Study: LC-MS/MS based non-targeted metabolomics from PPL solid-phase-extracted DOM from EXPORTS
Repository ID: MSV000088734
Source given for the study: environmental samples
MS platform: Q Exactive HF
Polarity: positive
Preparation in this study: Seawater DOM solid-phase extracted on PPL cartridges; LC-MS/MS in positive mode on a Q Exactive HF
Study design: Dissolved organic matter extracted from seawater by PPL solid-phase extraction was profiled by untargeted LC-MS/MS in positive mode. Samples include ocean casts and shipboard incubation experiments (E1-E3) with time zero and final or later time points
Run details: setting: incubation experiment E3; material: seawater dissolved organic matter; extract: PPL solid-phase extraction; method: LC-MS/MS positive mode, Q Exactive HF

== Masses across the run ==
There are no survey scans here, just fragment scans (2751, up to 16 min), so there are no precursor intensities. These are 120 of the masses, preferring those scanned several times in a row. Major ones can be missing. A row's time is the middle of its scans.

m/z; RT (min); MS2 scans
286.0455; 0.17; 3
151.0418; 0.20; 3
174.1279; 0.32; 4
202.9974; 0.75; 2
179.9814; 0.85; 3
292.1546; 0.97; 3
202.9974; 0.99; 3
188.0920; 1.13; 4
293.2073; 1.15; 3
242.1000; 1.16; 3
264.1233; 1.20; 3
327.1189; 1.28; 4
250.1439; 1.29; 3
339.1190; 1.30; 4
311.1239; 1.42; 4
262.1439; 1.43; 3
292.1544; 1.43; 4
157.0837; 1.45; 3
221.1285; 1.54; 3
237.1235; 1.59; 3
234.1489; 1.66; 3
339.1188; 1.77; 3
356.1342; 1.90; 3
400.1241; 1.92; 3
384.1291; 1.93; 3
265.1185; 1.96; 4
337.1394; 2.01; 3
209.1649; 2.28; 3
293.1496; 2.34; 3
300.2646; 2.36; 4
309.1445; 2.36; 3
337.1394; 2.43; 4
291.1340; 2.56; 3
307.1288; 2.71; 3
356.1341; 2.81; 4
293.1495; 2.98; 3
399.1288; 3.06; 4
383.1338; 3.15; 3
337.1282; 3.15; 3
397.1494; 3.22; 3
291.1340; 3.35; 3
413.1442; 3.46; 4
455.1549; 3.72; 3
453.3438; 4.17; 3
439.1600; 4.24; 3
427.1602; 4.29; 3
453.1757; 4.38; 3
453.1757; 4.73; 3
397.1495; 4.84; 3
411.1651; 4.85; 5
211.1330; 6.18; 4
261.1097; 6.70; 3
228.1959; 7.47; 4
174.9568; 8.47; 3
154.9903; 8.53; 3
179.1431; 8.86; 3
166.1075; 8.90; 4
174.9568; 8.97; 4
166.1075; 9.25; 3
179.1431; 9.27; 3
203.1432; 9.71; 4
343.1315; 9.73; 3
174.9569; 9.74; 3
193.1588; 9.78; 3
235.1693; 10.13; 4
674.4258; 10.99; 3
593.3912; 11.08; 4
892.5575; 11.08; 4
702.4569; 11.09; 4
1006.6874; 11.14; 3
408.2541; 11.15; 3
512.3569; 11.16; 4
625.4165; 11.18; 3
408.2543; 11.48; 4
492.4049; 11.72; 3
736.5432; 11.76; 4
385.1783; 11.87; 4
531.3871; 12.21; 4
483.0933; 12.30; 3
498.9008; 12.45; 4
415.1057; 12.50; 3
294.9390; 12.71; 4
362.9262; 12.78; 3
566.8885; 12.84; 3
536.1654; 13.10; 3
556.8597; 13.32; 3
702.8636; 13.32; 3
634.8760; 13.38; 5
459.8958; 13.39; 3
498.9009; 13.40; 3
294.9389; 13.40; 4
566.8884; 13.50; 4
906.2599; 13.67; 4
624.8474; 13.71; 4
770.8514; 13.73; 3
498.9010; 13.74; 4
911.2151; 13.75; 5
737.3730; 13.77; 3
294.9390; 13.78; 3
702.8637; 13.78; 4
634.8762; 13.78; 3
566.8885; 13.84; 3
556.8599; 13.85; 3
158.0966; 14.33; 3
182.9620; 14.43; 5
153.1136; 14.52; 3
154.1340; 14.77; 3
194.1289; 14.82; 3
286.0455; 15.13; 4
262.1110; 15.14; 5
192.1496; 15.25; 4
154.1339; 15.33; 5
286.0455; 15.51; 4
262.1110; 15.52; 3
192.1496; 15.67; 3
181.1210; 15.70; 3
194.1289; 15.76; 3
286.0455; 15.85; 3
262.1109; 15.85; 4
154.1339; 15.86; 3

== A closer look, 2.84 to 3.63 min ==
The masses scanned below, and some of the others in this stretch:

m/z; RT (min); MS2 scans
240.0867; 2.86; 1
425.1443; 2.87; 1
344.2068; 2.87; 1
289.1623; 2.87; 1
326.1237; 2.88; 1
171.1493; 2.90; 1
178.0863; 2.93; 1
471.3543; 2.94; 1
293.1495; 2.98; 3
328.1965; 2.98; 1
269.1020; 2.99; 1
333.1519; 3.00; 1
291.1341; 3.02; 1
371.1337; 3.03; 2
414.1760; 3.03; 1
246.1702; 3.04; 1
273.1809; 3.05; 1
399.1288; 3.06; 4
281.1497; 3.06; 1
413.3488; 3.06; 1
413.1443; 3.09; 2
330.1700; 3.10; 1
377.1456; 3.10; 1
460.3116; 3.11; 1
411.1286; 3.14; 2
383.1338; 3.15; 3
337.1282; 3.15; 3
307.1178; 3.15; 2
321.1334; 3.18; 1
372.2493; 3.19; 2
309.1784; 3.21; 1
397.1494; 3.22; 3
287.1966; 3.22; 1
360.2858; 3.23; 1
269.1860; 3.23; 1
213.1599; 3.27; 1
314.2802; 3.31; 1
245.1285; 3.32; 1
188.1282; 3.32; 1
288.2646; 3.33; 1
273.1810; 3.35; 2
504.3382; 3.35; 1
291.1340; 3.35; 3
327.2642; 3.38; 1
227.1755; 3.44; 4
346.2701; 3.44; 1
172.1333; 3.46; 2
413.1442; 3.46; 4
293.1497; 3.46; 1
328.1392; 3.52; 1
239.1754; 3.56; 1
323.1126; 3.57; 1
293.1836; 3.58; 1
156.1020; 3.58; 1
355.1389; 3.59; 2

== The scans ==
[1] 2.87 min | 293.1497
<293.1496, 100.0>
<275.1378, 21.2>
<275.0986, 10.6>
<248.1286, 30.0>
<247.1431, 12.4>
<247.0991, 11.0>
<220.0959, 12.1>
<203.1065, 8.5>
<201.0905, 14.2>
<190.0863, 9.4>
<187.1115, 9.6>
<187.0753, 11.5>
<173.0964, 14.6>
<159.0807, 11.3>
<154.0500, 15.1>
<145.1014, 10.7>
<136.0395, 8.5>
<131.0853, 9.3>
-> The ion is C15H21N2O4+. A better scan would help confirm this. (p = 0.96).
Possible structures for C15H20N2O4 [M+H]+ (probability):
  Bripiodionen, CC(C)C1OC(=C2C(=O)C(CC(N)=O)N=C2O)C=CC1C (0.15)
  Epiderstatin, CC1CC(C)C(O)=NC1=CC(=O)CC1CC(=O)N=C(O)C1 (0.11)
  CC1CC(C)C(O)=C(C(=N)CC2CC(=O)NC(=O)C2)C1=O (0.03)
  other (0.71)
Peaks:
  293.1496 C15H21N2O4+ precursor
  248.1286 C14H18NO3+ (loss of CH3NO)
  203.1065 C13H15O2+ (loss of C2H6N2O2)
  190.0863 C11H12NO2+ (loss of C4H9NO2)
  187.1115 C13H15O+ (loss of C2H6N2O3)
  187.0753 C12H11O2+ (loss of C3H10N2O2)
  173.0964 C12H13O+ (loss of C3H8N2O3)
  159.0807 C11H11O+ (loss of C4H10N2O3)
  154.0500 C7H8NO3+ (loss of C8H13NO)
  145.1014 C11H13+ (loss of C4H8N2O4)
  136.0395 C7H6NO2+ (loss of C8H15NO2)
  131.0853 C10H11+ (loss of C5H10N2O4)

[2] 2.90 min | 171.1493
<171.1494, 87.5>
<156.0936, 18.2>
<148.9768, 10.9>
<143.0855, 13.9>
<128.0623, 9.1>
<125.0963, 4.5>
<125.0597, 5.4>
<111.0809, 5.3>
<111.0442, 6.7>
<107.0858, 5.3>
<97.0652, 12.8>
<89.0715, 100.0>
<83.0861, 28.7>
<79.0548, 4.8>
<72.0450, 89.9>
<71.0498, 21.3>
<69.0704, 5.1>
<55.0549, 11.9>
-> Ion C9H19N2O+, likely [M+H]+ of C9H18N2O; structure open. (p = 0.85).
Possible structures for C9H18N2O [M+H]+ (probability):
  3-Cyclohexyl-1,1-dimethylurea, CN(C)C(=O)NC1CCCCC1 (0.23)
  other (0.77)
Peaks:
  171.1494 C9H19N2O+ precursor
  125.0963 C8H13O+ (loss of CH6N2)
  111.0809 C7H11O+ (loss of C2H8N2)
  107.0858 C8H11+
  97.0652 C6H9O+ (loss of C3H10N2)
  89.0715 C3H9N2O+ (loss of C6H10)
  83.0861 C6H11+ (loss of C3H8N2O)
  79.0548 C6H7+
  72.0450 C3H6NO+ (loss of C6H13N)
  71.0498 C4H7O+ (loss of C5H12N2)
  69.0704 C5H9+ (loss of C4H10N2O)
  55.0549 C4H7+ (loss of C5H12N2O)

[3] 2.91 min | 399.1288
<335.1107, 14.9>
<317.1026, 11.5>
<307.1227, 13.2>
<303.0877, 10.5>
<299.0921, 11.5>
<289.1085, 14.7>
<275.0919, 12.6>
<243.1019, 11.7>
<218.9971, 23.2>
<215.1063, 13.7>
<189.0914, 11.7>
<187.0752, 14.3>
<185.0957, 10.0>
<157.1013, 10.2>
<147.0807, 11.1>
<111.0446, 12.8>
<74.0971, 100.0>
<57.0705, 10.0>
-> Ion formula probably C18H23O10+.

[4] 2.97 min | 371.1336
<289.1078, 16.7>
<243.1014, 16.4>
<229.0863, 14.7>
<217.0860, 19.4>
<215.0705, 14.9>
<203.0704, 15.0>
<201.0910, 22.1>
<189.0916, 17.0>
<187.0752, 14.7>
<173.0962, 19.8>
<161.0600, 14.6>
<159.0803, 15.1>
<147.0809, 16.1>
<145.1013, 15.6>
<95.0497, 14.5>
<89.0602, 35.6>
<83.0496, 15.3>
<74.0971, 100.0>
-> Ion C17H23O9+, likely [M+H]+ of C17H22O9; structure open. (p = 0.79).
Peaks:
  289.1078 C16H17O5+
  243.1014 C15H15O3+
  229.0863 C14H13O3+
  217.0860 C13H13O3+ (loss of C4H10O6)
  203.0704 C12H11O3+ (loss of C5H12O6)
  201.0910 C13H13O2+ (loss of C4H10O7)
  189.0916 C12H13O2+ (loss of C5H10O7)
  187.0752 C12H11O2+ (loss of C5H12O7)
  173.0962 C12H13O+ (loss of C5H10O8)
  161.0600 C10H9O2+
  159.0803 C11H11O+
  147.0809 C10H11O+
  145.1013 C11H13+
  95.0497 C6H7O+
  89.0602 C4H9O2+
  83.0496 C5H7O+

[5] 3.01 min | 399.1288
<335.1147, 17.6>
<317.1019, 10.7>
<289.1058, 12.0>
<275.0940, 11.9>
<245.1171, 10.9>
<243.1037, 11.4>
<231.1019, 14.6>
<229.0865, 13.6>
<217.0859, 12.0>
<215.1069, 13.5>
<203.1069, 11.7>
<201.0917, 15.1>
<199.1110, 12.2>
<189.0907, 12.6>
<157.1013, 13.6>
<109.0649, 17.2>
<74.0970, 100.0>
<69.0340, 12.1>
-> Ion formula probably C18H23O10+. A better scan would help confirm this.

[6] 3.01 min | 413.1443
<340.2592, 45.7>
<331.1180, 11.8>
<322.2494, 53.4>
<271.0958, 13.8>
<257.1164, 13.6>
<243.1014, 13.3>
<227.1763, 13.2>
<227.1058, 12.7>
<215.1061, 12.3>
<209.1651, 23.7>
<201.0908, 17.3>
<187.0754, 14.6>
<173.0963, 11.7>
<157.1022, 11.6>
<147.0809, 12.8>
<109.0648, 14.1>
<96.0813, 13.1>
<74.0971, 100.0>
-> Ion formula probably C19H25O10+. A better scan would help confirm this. Some main peaks are unassigned, so the spectrum may be mixed.

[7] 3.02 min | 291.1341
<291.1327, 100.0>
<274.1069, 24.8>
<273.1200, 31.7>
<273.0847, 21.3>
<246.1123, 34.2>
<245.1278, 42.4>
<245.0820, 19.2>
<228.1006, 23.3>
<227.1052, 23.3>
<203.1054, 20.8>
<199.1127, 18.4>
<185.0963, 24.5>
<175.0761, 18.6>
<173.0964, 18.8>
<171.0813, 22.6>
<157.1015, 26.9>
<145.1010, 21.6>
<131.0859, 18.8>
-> Neutral losses: CH3NO to 246.1123. By mass alone: 157.1015 C12H13+, 131.0859 C10H11+. No confident formula. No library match.

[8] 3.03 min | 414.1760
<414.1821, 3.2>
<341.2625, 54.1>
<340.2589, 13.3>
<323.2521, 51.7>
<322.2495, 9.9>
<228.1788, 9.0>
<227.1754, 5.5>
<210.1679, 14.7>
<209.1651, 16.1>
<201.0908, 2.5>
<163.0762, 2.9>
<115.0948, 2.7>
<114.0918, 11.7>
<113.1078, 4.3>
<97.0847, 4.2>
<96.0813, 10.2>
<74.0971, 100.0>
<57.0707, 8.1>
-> Ion formula probably C19H28NO9+. Some main peaks are unassigned, so the spectrum may be mixed.

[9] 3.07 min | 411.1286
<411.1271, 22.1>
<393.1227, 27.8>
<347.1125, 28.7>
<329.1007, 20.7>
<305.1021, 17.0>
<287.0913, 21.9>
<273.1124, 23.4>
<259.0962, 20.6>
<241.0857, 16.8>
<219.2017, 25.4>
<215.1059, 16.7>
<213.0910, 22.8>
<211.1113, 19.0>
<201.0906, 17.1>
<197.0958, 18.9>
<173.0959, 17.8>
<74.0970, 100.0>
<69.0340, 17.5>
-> Ion formula probably C19H23O10+. (p = 0.82).
Peaks:
  411.1271 C19H23O10+ precursor
  347.1125 C18H19O7+ (loss of CH2O2 + H2O)
  305.1021 C16H17O6+ (loss of C3H6O4)
  287.0913 C16H15O5+ (loss of C3H8O5)
  273.1124 C16H17O4+ (loss of C3H6O6)
  241.0857 C15H13O3+ (loss of C4H10O7)
  213.0910 C14H13O2+ (loss of C5H10O8)
  197.0958 C14H13O+
  173.0959 C12H13O+
  69.0340 C4H5O+

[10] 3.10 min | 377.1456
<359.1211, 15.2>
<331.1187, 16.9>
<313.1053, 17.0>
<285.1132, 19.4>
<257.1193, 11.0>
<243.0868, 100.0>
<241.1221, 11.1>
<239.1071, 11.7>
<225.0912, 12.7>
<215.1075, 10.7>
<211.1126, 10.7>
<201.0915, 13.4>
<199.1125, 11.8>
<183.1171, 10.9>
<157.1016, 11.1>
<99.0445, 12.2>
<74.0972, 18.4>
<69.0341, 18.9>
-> Tentatively Riboflavin, Cc1cc2nc3c(=O)[nH]c(=O)nc-3n(CC(O)C(O)C(O)CO)c2cc1C (C17H20N4O6, [M+H]+). (p = 0.59). Likely class: Pteridines and derivatives.
Possible structures for C17H20N4O6 [M+H]+ (probability):
  Riboflavin, Cc1cc2nc3c(=O)[nH]c(=O)nc-3n(CC(O)C(O)C(O)CO)c2cc1C (0.59)
  Cc1ccc2c(nc3c(=O)[nH]c(=O)nc-3n2CC(O)C(O)C(O)CO)c1C (0.13)
  other (0.28)
Peaks:
  243.0868 C11H15O6+ (loss of C6H6N4)
  225.0912 C15H13O2+ (loss of C2H8N4O4)
  215.1075 C14H15O2+ (loss of C3H6N4O4)
  211.1126 C15H15O+ (loss of C2H6N4O5)
  201.0915 C13H13O2+ (loss of C4H8N4O4)
  199.1125 C14H15O+ (loss of C3H6N4O5)
  183.1171 C14H15+ (loss of C3H6N4O6)
  157.1016 C12H13+
  99.0445 C5H7O2+
  74.0972 C4H12N+
  69.0341 C4H5O+

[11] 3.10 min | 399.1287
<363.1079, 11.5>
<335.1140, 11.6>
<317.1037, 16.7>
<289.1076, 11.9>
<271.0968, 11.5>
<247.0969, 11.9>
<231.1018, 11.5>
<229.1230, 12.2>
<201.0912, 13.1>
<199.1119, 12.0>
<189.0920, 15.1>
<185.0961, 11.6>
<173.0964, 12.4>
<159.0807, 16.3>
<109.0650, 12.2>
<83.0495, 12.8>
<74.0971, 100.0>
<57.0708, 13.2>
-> Elutes with scan 10, and the two masses fit one molecule, C17H20N4O6, as [M+H]+ there and [M+Na]+ here. Tentatively Riboflavin, Cc1cc2nc3c(=O)[nH]c(=O)nc-3n(CC(O)C(O)C(O)CO)c2cc1C (C17H20N4O6, [M+Na]+). (p = 0.53). Likely class: Pteridines and derivatives. Another ion of the same compound would help confirm this.
Peaks:
  231.1018 C14H15O3+ (loss of C3H5N4NaO3)
  229.1230 C15H17O2+ (loss of C2H3N4NaO4)
  201.0912 C13H13O2+ (loss of C4H7N4NaO4)
  199.1119 C14H15O+
  189.0920 C12H13O2+
  185.0961 C13H13O+
  173.0964 C12H13O+
  159.0807 C11H11O+
  109.0650 C7H9O+
  83.0495 C5H7O+
  74.0971 C4H12N+
  57.0708 C4H9+

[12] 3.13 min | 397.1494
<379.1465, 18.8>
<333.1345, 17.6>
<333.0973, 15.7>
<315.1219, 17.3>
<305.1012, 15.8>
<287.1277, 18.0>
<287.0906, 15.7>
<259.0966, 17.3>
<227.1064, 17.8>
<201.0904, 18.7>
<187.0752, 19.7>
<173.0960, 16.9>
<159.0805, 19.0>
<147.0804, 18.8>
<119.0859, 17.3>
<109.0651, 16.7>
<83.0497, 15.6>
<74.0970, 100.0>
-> Ion C19H25O9+, likely [M+H]+ of C19H24O9; structure open. (p = 0.79).
Possible structures for C19H24O9 [M+H]+ (probability):
  CC(=O)OCC12C(C=C(C)C(=O)C1O)OC1C(O)C(OC(C)=O)C2(C)C12CO2 (0.22)
  CC1=CC2OC3C(OC(=O)CCC(=O)O)CC(C)(C34CO4)C2(CO)C(O)C1=O (0.07)
  Hirsutolide, CC(=O)OCC1=C2C(=CC3(C)CCC(O)(O3)C(C)(O)CC2OC(C)=O)OC1=O (0.07)
  CC(=O)OC1C(=O)C(C)=CC2OC3C(O)C(OC(C)=O)C(C)(C34CO4)C21CO (0.05)
  other (0.59)
Peaks:
  333.1345 C18H21O6+ (loss of CH2O2 + H2O)
  333.0973 C17H17O7+
  259.0966 C15H15O4+ (loss of C4H10O5)
  227.1064 C15H15O2+ (loss of C4H10O7)
  187.0752 C12H11O2+
  173.0960 C12H13O+
  159.0805 C11H11O+
  147.0804 C10H11O+
  119.0859 C9H11+
  109.0651 C7H9O+
  83.0497 C5H7O+

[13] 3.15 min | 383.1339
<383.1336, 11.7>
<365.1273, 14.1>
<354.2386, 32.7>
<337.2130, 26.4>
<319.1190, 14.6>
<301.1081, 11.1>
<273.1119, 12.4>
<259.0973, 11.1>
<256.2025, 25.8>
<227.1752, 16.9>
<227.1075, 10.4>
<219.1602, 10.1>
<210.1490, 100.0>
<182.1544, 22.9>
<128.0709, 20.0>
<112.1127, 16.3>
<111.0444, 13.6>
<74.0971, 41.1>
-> Ion C18H23O9+, likely [M+H]+ of C18H22O9; structure open. Some main peaks are unassigned, so the spectrum may be mixed.

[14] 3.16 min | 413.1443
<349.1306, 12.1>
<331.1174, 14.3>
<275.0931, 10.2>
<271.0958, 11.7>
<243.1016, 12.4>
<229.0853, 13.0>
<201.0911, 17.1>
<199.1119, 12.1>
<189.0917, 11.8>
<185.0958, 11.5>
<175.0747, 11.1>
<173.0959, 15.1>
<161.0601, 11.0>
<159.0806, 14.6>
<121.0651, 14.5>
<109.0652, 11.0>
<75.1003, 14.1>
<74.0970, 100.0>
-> Ion formula probably C19H25O10+.

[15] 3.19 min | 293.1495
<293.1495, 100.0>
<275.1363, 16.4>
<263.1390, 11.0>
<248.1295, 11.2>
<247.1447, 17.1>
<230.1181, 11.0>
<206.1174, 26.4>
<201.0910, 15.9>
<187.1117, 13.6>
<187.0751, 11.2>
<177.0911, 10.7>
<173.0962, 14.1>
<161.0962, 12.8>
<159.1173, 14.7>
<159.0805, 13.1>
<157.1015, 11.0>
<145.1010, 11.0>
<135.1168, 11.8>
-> Ion formula probably C15H21N2O4+. (p = 0.85).
Peaks:
  293.1495 C15H21N2O4+ precursor
  263.1390 C14H19N2O3+ (loss of CH2O)
  248.1295 C14H18NO3+ (loss of CH3NO)
  247.1447 C14H19N2O2+ (loss of CH2O2)
  230.1181 C14H16NO2+ (loss of CH5NO2)
  206.1174 C12H16NO2+ (loss of C3H5NO2)
  201.0910 C13H13O2+ (loss of C2H8N2O2)
  187.1117 C13H15O+ (loss of C2H6N2O3)
  187.0751 C12H11O2+ (loss of C3H10N2O2)
  177.0911 C11H13O2+ (loss of C4H8N2O2)
  173.0962 C12H13O+ (loss of C3H8N2O3)
  161.0962 C11H13O+ (loss of C4H8N2O3)
  159.1173 C12H15+ (loss of C3H6N2O4)
  159.0805 C11H11O+ (loss of C4H10N2O3)
  157.1015 C12H13+ (loss of C3H8N2O4)
  145.1010 C11H13+ (loss of C4H8N2O4)
  135.1168 C10H15+ (loss of C5H6N2O4)

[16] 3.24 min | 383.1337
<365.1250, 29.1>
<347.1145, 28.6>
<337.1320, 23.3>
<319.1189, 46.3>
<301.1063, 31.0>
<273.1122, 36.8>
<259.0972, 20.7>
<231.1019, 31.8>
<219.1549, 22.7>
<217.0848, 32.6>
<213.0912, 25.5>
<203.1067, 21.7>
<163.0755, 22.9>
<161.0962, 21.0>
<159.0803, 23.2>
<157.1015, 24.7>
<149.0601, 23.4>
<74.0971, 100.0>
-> Ion C18H23O9+, likely [M+H]+ of C18H22O9; structure open. (p = 0.93).
Peaks:
  365.1250 C18H21O8+ (loss of H2O)
  347.1145 C18H19O7+ (loss of 2 H2O)
  319.1189 C17H19O6+ (loss of CH2O2 + H2O)
  273.1122 C16H17O4+ (loss of C2H6O5)
  259.0972 C15H15O4+ (loss of C3H8O5)
  231.1019 C14H15O3+ (loss of C4H8O6)
  213.0912 C14H13O2+ (loss of C4H10O7)
  203.1067 C13H15O2+ (loss of C5H8O7)
  163.0755 C10H11O2+
  161.0962 C11H13O+
  159.0803 C11H11O+
  157.1015 C12H13+
  149.0601 C9H9O2+

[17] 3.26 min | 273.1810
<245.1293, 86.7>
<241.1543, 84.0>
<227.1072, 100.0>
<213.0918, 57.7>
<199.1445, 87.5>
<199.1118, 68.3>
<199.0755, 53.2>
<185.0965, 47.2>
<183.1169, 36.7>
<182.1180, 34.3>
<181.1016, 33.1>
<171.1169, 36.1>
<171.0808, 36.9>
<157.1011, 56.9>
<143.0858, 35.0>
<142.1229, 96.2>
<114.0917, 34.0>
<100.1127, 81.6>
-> Ion formula probably C13H25N2O4+.

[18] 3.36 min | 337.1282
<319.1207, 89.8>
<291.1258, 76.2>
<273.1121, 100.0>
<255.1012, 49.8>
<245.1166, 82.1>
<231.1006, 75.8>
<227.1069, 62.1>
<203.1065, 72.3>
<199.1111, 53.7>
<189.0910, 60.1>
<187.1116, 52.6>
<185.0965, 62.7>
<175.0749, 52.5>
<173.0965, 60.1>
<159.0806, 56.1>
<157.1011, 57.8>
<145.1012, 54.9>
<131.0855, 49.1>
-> Ion formula probably C17H21O7+. (p = 0.67).
Peaks:
  273.1121 C16H17O4+ (loss of CH2O2 + H2O)
  227.1069 C15H15O2+ (loss of C2H6O5)
  203.1065 C13H15O2+ (loss of C4H6O5)
  189.0910 C12H13O2+ (loss of C5H8O5)
  187.1116 C13H15O+ (loss of C4H6O6)
  185.0965 C13H13O+ (loss of C4H8O6)
  175.0749 C11H11O2+ (loss of C6H10O5)
  173.0965 C12H13O+ (loss of C5H8O6)
  159.0806 C11H11O+ (loss of C6H10O6)
  157.1011 C12H13+ (loss of C5H8O7)
  145.1012 C11H13+ (loss of C6H8O7)
  131.0855 C10H11+

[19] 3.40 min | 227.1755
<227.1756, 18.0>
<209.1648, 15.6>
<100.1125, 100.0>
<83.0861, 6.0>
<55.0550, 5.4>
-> Tentatively 1,8-diazacyclotetradecane-2,7-dione, O=C1CCCCC(=O)NCCCCCCN1 (C12H22N2O2, [M+H]+). (p = 0.64).
Possible structures for C12H22N2O2 [M+H]+ (probability):
  1,8-diazacyclotetradecane-2,7-dione, O=C1CCCCC(=O)NCCCCCCN1 (0.64)
  other (0.36)
Peaks:
  227.1756 C12H23N2O2+ precursor
  209.1648 C12H21N2O+ (loss of H2O)
  100.1125 C6H14N+ (loss of C6H9NO2)
  83.0861 C6H11+ (loss of C6H12N2O2)
  55.0550 C4H7+ (loss of C8H16N2O2)

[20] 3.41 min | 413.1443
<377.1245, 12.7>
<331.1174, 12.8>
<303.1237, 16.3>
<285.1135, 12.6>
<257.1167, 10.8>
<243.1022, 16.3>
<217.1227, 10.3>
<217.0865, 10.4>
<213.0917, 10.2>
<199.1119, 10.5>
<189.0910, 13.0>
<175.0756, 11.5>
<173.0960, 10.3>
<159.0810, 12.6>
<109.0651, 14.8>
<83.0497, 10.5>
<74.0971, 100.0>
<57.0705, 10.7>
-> Ion formula probably C19H25O10+. (p = 0.82).
Possible structures for C19H24O10 [M+H]+ (probability):
  CC=CC(OC(C)=O)C(C=CC(=O)OCC1COC(=O)C1OC(C)=O)OC(C)=O (0.14)
  other (0.86)
Peaks:
  377.1245 C19H21O8+ (loss of 2 H2O)
  303.1237 C17H19O5+ (loss of C2H6O5)
  285.1135 C17H17O4+
  243.1022 C15H15O3+ (loss of C4H10O7)
  217.1227 C14H17O2+ (loss of C5H8O8)
  217.0865 C13H13O3+ (loss of C6H12O7)
  213.0917 C14H13O2+
  199.1119 C14H15O+
  189.0910 C12H13O2+
  175.0756 C11H11O2+
  173.0960 C12H13O+
  159.0810 C11H11O+
  109.0651 C7H9O+
  83.0497 C5H7O+
  57.0705 C4H9+

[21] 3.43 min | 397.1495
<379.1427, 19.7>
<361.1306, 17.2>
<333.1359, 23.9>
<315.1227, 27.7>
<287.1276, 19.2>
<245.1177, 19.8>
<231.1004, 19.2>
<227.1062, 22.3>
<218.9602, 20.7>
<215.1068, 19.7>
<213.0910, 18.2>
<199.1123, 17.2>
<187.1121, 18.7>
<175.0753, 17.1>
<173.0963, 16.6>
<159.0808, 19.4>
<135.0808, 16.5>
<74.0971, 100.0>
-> Ion C19H25O9+, likely [M+H]+ of C19H24O9; structure open. (p = 0.90).
Peaks:
  315.1227 C18H19O5+
  245.1177 C15H17O3+ (loss of C4H8O6)
  215.1068 C14H15O2+ (loss of C5H10O7)
  213.0910 C14H13O2+ (loss of C5H12O7)
  199.1123 C14H15O+ (loss of C5H10O8)
  187.1121 C13H15O+
  175.0753 C11H11O2+
  173.0963 C12H13O+
  159.0808 C11H11O+
  135.0808 C9H11O+

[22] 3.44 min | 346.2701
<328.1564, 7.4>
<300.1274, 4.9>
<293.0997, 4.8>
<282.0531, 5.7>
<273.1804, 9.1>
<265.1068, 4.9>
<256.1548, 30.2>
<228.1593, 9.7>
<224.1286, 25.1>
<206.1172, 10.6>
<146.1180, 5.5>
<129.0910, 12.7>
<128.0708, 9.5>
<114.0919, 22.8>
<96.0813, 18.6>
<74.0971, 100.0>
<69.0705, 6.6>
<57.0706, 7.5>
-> Ion formula probably C17H36N3O4+. A better scan would help confirm this. (p = 0.82).
Peaks:
  228.1593 C12H22NO3+ (loss of C5H14N2O)
  146.1180 C7H16NO2+
  129.0910 C7H13O2+
  128.0708 C6H10NO2+
  114.0919 C6H12NO+
  96.0813 C6H10N+
  74.0971 C4H12N+
  69.0705 C5H9+
  57.0706 C4H9+

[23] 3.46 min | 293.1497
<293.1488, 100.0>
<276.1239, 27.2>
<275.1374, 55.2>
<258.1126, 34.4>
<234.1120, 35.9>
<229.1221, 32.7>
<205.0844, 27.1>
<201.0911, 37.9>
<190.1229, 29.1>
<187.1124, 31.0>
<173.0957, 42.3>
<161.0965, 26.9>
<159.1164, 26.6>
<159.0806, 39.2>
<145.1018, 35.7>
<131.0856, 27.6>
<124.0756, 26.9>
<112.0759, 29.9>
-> Ion C15H21N2O4+, likely [M+H]+ of C15H20N2O4; structure open. A better scan would help confirm this. (p = 0.71).
Peaks:
  293.1488 C15H21N2O4+ precursor
  276.1239 C15H18NO4+ (loss of NH3)
  258.1126 C15H16NO3+ (loss of H2O + NH3)
  201.0911 C13H13O2+ (loss of C2H8N2O2)
  190.1229 C12H16NO+ (loss of C3H5NO3)
  187.1124 C13H15O+ (loss of C2H6N2O3)
  173.0957 C12H13O+ (loss of C3H8N2O3)
  161.0965 C11H13O+ (loss of C4H8N2O3)
  159.1164 C12H15+ (loss of C3H6N2O4)
  159.0806 C11H11O+ (loss of C4H10N2O3)
  145.1018 C11H13+ (loss of C4H8N2O4)
  131.0856 C10H11+ (loss of C5H10N2O4)
  124.0756 C7H10NO+ (loss of C8H11NO3)
  112.0759 C6H10NO+ (loss of C9H11NO3)

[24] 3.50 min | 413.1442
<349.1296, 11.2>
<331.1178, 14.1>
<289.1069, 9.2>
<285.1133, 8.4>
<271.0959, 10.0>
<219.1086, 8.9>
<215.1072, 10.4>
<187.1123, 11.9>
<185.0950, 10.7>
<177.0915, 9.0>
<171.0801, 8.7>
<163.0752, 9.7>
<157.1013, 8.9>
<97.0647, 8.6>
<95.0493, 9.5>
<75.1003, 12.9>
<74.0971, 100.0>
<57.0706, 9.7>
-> Ion formula probably C19H25O10+. Some main peaks are unassigned, so the spectrum may be mixed.

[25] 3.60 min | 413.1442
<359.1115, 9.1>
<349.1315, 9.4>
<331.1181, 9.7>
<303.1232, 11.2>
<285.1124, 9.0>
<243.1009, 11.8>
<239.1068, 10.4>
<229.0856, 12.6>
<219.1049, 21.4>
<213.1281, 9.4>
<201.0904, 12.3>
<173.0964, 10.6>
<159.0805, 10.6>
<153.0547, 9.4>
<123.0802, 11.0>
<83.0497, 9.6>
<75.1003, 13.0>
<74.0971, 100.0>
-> Ion formula probably C19H25O10+. Some main peaks are unassigned, so the spectrum may be mixed.

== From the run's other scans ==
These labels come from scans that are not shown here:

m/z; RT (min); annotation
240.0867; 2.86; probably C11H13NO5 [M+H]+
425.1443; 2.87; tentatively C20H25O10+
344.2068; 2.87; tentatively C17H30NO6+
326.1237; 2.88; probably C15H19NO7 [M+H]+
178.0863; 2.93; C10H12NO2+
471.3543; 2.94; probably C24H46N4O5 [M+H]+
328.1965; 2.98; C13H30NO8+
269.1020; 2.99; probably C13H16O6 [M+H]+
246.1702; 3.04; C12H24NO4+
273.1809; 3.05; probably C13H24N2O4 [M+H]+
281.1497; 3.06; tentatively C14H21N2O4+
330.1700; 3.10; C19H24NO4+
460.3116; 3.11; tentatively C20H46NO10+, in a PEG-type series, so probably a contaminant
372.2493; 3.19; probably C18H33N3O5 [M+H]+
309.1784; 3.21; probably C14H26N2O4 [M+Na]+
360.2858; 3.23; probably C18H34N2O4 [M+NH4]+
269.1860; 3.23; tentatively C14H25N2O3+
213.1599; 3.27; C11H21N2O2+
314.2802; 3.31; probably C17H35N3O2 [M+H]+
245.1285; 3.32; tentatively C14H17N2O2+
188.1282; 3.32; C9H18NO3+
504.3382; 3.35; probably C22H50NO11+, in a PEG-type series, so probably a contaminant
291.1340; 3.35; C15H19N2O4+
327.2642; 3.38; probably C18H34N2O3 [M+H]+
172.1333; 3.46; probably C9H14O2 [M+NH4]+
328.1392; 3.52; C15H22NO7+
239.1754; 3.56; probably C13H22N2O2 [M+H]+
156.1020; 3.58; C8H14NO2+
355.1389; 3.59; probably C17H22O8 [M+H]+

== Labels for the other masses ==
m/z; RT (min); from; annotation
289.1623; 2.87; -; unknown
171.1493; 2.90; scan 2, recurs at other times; probably C9H18N2O [M+H]+ (perhaps background, or a peak's tail)
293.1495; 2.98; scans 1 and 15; probably C15H21N2O4+
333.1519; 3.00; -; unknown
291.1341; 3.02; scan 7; unknown
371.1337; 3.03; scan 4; probably C17H22O9 [M+H]+
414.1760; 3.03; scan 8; tentatively C19H28NO9+ (the spectrum may be mixed)
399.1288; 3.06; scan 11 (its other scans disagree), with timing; probably [M+Na]+ of the molecule that gives 377.1456 (tentatively Riboflavin)
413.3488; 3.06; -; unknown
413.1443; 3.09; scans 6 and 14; tentatively C19H25O10+ (the spectrum may be mixed)
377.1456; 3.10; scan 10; tentatively Riboflavin, C17H20N4O6 [M+H]+
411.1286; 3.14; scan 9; tentatively C19H23O10+
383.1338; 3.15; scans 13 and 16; probably C18H22O9 [M+H]+ (the spectrum may be mixed)
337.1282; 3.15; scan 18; tentatively C17H21O7+
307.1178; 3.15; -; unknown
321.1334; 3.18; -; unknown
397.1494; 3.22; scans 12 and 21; probably C19H24O9 [M+H]+
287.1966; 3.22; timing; probably [M+H]+ of the molecule that gives 309.1784 (C14H26N2O4)
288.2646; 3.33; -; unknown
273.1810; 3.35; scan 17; tentatively C13H25N2O4+
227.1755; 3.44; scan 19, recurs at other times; tentatively 1,8-diazacyclotetradecane-2,7-dione, C12H22N2O2 [M+H]+, usually a lab contaminant (perhaps background, or a peak's tail)
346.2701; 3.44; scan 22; tentatively C17H36N3O4+
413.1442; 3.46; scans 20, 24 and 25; tentatively C19H25O10+
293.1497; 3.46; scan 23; probably C15H20N2O4 [M+H]+
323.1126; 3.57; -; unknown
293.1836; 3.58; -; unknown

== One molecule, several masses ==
- At 3.10 min, 2 masses probably come from one molecule, tentatively Riboflavin (C17H20N4O6): 377.1456 [M+H]+ and 399.1288 [M+Na]+.
- At 3.21 min, 2 masses probably come from one molecule, C14H26N2O4: 309.1784 [M+Na]+ and 287.1966 [M+H]+.